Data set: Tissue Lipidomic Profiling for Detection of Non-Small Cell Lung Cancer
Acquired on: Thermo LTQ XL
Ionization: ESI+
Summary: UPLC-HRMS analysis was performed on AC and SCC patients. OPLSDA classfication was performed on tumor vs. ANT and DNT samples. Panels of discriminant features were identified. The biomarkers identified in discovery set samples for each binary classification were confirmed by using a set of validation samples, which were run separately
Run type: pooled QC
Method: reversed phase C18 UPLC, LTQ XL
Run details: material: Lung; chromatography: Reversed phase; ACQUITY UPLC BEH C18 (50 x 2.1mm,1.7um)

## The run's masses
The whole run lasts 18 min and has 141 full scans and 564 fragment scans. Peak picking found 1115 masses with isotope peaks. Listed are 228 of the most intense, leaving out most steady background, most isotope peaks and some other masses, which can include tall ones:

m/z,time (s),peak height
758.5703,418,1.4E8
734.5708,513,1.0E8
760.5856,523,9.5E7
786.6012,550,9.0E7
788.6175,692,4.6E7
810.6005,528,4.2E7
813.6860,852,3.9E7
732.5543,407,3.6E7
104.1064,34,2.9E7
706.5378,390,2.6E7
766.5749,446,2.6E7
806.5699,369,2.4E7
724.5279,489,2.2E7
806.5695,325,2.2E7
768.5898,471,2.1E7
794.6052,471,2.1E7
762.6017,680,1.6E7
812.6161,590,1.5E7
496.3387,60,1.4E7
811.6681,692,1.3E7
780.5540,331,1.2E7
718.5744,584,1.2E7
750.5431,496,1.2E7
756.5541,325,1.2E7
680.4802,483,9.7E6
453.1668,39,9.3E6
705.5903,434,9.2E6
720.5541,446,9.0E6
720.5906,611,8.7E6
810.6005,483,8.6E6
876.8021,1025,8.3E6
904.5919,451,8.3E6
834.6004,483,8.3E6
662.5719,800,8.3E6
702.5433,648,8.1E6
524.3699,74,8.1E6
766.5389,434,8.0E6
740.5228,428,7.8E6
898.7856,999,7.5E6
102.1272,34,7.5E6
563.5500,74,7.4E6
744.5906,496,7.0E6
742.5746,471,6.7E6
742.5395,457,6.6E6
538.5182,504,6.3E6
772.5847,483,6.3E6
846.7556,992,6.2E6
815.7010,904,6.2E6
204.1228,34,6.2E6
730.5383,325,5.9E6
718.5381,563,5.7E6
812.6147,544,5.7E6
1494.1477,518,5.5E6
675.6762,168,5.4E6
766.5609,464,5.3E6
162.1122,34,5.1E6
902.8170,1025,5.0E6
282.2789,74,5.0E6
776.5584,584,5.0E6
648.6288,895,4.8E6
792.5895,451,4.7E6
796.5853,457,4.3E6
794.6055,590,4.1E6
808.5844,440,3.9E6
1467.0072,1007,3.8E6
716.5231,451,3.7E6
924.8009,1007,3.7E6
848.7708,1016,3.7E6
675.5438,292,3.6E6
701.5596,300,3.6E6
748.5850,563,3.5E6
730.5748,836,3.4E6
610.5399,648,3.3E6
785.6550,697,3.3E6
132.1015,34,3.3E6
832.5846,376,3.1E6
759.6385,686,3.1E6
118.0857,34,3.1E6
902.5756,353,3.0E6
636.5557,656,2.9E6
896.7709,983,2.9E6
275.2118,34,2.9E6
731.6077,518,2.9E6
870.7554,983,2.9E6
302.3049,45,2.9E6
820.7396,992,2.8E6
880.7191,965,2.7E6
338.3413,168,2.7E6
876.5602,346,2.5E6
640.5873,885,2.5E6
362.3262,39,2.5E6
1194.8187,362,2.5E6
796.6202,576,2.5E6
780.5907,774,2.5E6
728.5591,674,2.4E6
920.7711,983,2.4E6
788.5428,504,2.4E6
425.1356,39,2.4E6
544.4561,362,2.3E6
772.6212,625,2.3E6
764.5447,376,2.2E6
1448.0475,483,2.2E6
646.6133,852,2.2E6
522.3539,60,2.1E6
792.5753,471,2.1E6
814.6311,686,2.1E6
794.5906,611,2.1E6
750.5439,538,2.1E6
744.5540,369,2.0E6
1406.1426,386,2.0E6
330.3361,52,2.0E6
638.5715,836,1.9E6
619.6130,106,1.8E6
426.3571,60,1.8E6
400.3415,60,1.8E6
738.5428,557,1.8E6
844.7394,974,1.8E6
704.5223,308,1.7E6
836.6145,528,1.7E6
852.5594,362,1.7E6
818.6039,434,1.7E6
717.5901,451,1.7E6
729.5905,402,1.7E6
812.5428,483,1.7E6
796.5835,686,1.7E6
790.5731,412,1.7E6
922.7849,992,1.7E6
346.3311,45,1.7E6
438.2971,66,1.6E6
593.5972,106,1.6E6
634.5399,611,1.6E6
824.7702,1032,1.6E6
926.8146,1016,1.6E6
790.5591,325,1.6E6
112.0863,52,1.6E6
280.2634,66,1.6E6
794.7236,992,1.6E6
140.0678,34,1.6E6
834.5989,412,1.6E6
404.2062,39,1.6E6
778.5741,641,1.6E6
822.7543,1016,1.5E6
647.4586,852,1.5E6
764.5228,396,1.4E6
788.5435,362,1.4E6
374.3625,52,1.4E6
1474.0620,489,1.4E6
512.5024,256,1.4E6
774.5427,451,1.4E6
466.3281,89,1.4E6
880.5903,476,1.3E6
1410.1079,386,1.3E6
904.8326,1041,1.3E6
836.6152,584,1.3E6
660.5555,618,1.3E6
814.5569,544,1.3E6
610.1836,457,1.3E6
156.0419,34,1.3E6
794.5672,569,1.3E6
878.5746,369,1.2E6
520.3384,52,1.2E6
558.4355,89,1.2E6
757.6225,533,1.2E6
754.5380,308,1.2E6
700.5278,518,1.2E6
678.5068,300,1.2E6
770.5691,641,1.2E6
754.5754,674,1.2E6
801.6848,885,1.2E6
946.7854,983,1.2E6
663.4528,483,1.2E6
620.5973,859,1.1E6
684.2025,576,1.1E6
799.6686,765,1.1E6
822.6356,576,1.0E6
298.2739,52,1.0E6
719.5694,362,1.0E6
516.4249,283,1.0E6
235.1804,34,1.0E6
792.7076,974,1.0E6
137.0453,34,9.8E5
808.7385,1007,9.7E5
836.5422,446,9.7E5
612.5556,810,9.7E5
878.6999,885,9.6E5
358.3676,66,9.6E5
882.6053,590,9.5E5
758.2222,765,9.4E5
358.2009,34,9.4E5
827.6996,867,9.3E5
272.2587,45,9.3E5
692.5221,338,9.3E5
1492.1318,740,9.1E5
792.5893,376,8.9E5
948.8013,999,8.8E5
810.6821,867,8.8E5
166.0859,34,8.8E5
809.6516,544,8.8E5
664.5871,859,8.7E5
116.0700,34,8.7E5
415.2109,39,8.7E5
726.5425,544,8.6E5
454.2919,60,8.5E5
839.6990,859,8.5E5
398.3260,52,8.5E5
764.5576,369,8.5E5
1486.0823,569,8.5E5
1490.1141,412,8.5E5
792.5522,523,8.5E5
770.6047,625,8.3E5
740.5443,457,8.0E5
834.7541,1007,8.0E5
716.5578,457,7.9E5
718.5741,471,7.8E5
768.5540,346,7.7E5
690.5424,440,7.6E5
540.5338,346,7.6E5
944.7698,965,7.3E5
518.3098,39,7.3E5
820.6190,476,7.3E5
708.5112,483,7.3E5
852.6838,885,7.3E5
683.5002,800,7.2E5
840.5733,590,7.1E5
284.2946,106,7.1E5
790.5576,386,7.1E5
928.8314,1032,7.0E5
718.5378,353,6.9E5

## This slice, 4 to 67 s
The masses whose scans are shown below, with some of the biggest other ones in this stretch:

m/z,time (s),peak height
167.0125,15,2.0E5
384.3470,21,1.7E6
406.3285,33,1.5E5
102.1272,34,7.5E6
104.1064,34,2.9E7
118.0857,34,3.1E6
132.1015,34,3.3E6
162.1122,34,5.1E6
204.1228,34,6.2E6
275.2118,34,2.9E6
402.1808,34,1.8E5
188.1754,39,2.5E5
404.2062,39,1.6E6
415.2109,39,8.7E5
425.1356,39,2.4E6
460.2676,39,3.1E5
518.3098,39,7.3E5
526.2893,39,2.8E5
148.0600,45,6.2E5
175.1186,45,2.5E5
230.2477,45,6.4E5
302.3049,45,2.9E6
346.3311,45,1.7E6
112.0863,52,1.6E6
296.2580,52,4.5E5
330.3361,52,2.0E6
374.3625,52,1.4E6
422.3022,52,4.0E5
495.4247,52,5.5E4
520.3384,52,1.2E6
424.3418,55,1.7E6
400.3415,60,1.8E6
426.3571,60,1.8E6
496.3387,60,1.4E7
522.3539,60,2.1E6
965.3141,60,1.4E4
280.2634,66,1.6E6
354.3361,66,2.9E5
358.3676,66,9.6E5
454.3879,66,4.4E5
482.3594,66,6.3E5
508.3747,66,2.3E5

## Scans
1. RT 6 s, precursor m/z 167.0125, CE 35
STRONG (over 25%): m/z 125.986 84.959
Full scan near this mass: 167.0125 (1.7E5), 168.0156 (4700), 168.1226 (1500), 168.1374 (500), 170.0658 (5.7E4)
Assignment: Likely calcium adduct ion: CaC5H7N2O2+.

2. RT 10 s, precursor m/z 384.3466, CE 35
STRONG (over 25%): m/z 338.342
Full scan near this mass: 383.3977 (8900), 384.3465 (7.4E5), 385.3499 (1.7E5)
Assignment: Tentative composition C23H46NO3+. This scan alone may not settle the call.
Peak formulas, by exact mass: m/z 338.342 C22H44NO+

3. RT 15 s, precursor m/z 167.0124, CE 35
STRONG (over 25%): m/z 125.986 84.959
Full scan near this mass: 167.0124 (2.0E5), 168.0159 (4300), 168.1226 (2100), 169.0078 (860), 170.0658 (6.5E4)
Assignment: Likely calcium adduct ion: CaC5H7N2O2+. This scan alone may not settle the call.

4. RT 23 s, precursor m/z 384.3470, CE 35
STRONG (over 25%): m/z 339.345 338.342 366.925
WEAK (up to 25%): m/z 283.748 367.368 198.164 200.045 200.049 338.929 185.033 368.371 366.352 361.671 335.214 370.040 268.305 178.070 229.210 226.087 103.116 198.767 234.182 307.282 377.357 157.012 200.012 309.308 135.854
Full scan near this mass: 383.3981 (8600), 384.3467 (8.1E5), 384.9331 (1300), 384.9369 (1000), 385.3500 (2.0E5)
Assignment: C23H46NO3+; most likely C23H45NO3 as [M+H]+. No structure assigned. Much of the strong signal is not assigned to this ion.

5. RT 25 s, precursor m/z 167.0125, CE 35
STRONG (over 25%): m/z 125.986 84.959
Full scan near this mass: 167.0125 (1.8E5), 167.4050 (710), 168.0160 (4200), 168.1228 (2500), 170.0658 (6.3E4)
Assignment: Likely calcium adduct ion: CaC5H7N2O2+.

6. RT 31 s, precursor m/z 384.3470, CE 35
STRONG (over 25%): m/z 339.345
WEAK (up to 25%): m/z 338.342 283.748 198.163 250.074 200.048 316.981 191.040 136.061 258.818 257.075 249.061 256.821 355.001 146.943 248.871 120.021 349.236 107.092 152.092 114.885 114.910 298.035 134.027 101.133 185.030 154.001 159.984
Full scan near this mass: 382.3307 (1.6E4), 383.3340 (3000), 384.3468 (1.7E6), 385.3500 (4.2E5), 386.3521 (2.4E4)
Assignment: Tentative composition C23H46NO3+. Much of the strong signal is not assigned to this ion.

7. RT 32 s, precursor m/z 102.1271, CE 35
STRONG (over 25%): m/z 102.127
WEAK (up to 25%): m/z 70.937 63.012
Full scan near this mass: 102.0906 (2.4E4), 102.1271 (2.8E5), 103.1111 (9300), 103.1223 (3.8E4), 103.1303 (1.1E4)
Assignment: Ion formula C6H16N+; adduct and structure open. This scan alone may not settle the call.

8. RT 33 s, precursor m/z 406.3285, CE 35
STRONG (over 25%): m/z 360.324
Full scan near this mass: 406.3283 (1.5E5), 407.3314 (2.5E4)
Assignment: Tentative composition C23H45NNaO3+.
Candidates for C23H45NO3 [M+Na]+, with the chance of each: Serinolamide A, CCCCCCCCCCCCCC=CCCC(=O)N(C)C(CO)COC (28%); something else (72%)
Peak formulas, by exact mass: m/z 360.324 C22H43NNaO+

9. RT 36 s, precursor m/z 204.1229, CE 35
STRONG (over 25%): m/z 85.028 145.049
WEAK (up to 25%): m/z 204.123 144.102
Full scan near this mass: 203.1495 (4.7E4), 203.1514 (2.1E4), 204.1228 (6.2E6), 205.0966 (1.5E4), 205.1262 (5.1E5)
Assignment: Ion formula C9H18NO4+; adduct and structure open.
Peak formulas, by exact mass: m/z 204.123 precursor; m/z 145.049 C6H9O4+; m/z 85.028 C4H5O2+

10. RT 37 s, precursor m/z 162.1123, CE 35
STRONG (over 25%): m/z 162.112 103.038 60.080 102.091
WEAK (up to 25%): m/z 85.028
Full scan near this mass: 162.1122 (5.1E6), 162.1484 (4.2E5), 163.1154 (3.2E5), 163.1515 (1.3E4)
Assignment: Ion formula C7H16NO3+; adduct and structure open.
Peak formulas, by exact mass: m/z 162.112 precursor; m/z 103.038 C4H7O3+; m/z 102.091 C5H12NO+; m/z 85.028 C4H5O2+; m/z 60.080 C3H10N+

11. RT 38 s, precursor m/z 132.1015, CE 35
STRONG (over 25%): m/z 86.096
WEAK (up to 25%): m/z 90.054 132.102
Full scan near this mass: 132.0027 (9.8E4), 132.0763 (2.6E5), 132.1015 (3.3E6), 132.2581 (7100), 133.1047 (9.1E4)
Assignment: C6H14NO2+; most likely C6H13NO2 as [M+H]+. No structure assigned.
Candidates for C6H13NO2 [M+H]+, with the chance of each: Leucine, CC(C)CC(N)C(=O)O (50%); 2-(propylamino)propanoic acid, CCCNC(C)C(=O)O (4%); 2-(propan-2-ylamino)propanoic acid, CC(C)NC(C)C(=O)O (4%); something else (42%)
Peak formulas, by exact mass: m/z 132.102 precursor; m/z 90.054 C3H8NO2+; m/z 86.096 C5H12N+

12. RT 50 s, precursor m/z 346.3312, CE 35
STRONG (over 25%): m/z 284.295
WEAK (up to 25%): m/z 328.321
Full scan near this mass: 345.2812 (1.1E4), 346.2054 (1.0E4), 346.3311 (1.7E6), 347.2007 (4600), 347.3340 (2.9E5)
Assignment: Ion formula C20H44NO3+; adduct and structure open.
Peak formulas, by exact mass: m/z 328.321 C20H42NO2+; m/z 284.295 C18H38NO+

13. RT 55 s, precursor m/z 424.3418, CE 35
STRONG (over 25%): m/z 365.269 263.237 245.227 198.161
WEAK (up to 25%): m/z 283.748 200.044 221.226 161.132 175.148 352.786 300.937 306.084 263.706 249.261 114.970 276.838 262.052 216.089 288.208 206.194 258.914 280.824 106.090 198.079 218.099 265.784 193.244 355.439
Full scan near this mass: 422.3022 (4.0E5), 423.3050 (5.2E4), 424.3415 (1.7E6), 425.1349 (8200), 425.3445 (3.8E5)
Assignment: Tentative composition C25H46NO4+.
Peak formulas, by exact mass: m/z 365.269 C22H37O4+; m/z 263.237 C18H31O+; m/z 245.227 C18H29+; m/z 221.226 C16H29+; m/z 175.148 C13H19+; m/z 161.132 C12H17+

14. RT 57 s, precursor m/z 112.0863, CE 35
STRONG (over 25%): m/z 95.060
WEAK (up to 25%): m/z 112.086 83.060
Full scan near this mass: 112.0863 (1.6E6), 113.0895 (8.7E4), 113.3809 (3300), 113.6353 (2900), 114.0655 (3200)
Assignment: Histamine, NCCc1c[nH]cn1; C5H9N3, [M+H]+. No standard was run. Likely class: Organonitrogen compounds.
Candidates for C5H9N3 [M+H]+, with the chance of each: Histamine, NCCc1c[nH]cn1 (97%); something else (3%)
Peak formulas, by exact mass: m/z 112.086 precursor; m/z 95.060 C5H7N2+; m/z 83.060 C4H7N2+

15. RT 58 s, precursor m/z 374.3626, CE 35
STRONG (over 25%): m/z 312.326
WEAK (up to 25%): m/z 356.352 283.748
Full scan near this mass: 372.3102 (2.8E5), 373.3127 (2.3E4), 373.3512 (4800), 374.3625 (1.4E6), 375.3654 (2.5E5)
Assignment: Ion formula C22H48NO3+; adduct and structure open.
Peak formulas, by exact mass: m/z 356.352 C22H46NO2+; m/z 312.326 C20H42NO+

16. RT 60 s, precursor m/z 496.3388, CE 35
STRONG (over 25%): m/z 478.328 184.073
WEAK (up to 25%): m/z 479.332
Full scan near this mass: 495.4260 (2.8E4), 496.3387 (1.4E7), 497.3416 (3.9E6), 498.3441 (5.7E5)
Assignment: Ion formula C24H51NO7P+; adduct and structure open.
Peak formulas, by exact mass: m/z 478.328 C24H49NO6P+; m/z 184.073 C5H15NO4P+

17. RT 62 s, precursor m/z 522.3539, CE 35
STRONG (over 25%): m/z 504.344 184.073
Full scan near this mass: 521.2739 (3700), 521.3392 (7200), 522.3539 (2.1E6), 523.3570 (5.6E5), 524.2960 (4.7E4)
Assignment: Ion formula C26H53NO7P+; adduct and structure open.
Peak formulas, by exact mass: m/z 504.344 C26H51NO6P+; m/z 184.073 C5H15NO4P+

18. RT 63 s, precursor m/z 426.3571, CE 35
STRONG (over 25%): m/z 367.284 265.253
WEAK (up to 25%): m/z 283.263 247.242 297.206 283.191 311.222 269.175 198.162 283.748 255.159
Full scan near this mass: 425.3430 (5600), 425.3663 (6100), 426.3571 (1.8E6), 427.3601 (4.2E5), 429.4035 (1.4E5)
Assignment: Ion formula C25H48NO4+; adduct and structure open. Likely class: Fatty Acyls.
Peak formulas, by exact mass: m/z 367.284 C22H39O4+; m/z 283.263 C18H35O2+; m/z 265.253 C18H33O+; m/z 247.242 C18H31+

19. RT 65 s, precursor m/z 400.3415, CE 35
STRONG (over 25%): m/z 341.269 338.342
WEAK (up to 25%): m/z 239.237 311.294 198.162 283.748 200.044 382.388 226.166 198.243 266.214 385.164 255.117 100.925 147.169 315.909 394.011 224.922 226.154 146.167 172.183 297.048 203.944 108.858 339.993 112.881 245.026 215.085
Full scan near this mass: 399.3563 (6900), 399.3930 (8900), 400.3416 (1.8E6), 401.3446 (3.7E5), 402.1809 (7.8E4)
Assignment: Ion formula C23H46NO4+; adduct and structure open.
Peak formulas, by exact mass: m/z 341.269 C20H37O4+; m/z 338.342 C22H44NO+; m/z 311.294 C20H39O2+; m/z 239.237 C16H31O+

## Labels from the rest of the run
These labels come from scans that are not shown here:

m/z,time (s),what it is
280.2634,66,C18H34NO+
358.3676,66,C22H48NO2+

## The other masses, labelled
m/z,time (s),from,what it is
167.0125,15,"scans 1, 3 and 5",probably a calcium adduct ion
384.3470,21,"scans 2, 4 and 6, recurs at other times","probably C23H45NO3 [M+H]+ (the spectrum may be mixed) (perhaps background, or a peak's tail)"
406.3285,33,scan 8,tentatively C23H45NNaO3+
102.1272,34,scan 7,probably C6H16N+
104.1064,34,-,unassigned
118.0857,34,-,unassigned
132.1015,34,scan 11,probably C6H13NO2 [M+H]+
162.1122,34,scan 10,C7H16NO3+
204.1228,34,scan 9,C9H18NO4+
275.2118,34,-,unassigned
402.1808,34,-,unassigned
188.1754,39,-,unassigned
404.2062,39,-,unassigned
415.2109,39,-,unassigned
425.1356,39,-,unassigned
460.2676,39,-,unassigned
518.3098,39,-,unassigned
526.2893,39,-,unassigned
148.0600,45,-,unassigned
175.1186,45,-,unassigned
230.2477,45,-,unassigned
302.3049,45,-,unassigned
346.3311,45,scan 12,C20H44NO3+
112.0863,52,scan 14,"Histamine, C5H9N3 [M+H]+"
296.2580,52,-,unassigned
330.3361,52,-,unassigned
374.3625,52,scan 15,C22H48NO3+
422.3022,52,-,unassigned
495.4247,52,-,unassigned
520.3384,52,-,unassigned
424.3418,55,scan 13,tentatively C25H46NO4+
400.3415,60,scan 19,C23H46NO4+
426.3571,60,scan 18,C25H48NO4+
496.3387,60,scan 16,C24H51NO7P+
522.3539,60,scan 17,C26H53NO7P+
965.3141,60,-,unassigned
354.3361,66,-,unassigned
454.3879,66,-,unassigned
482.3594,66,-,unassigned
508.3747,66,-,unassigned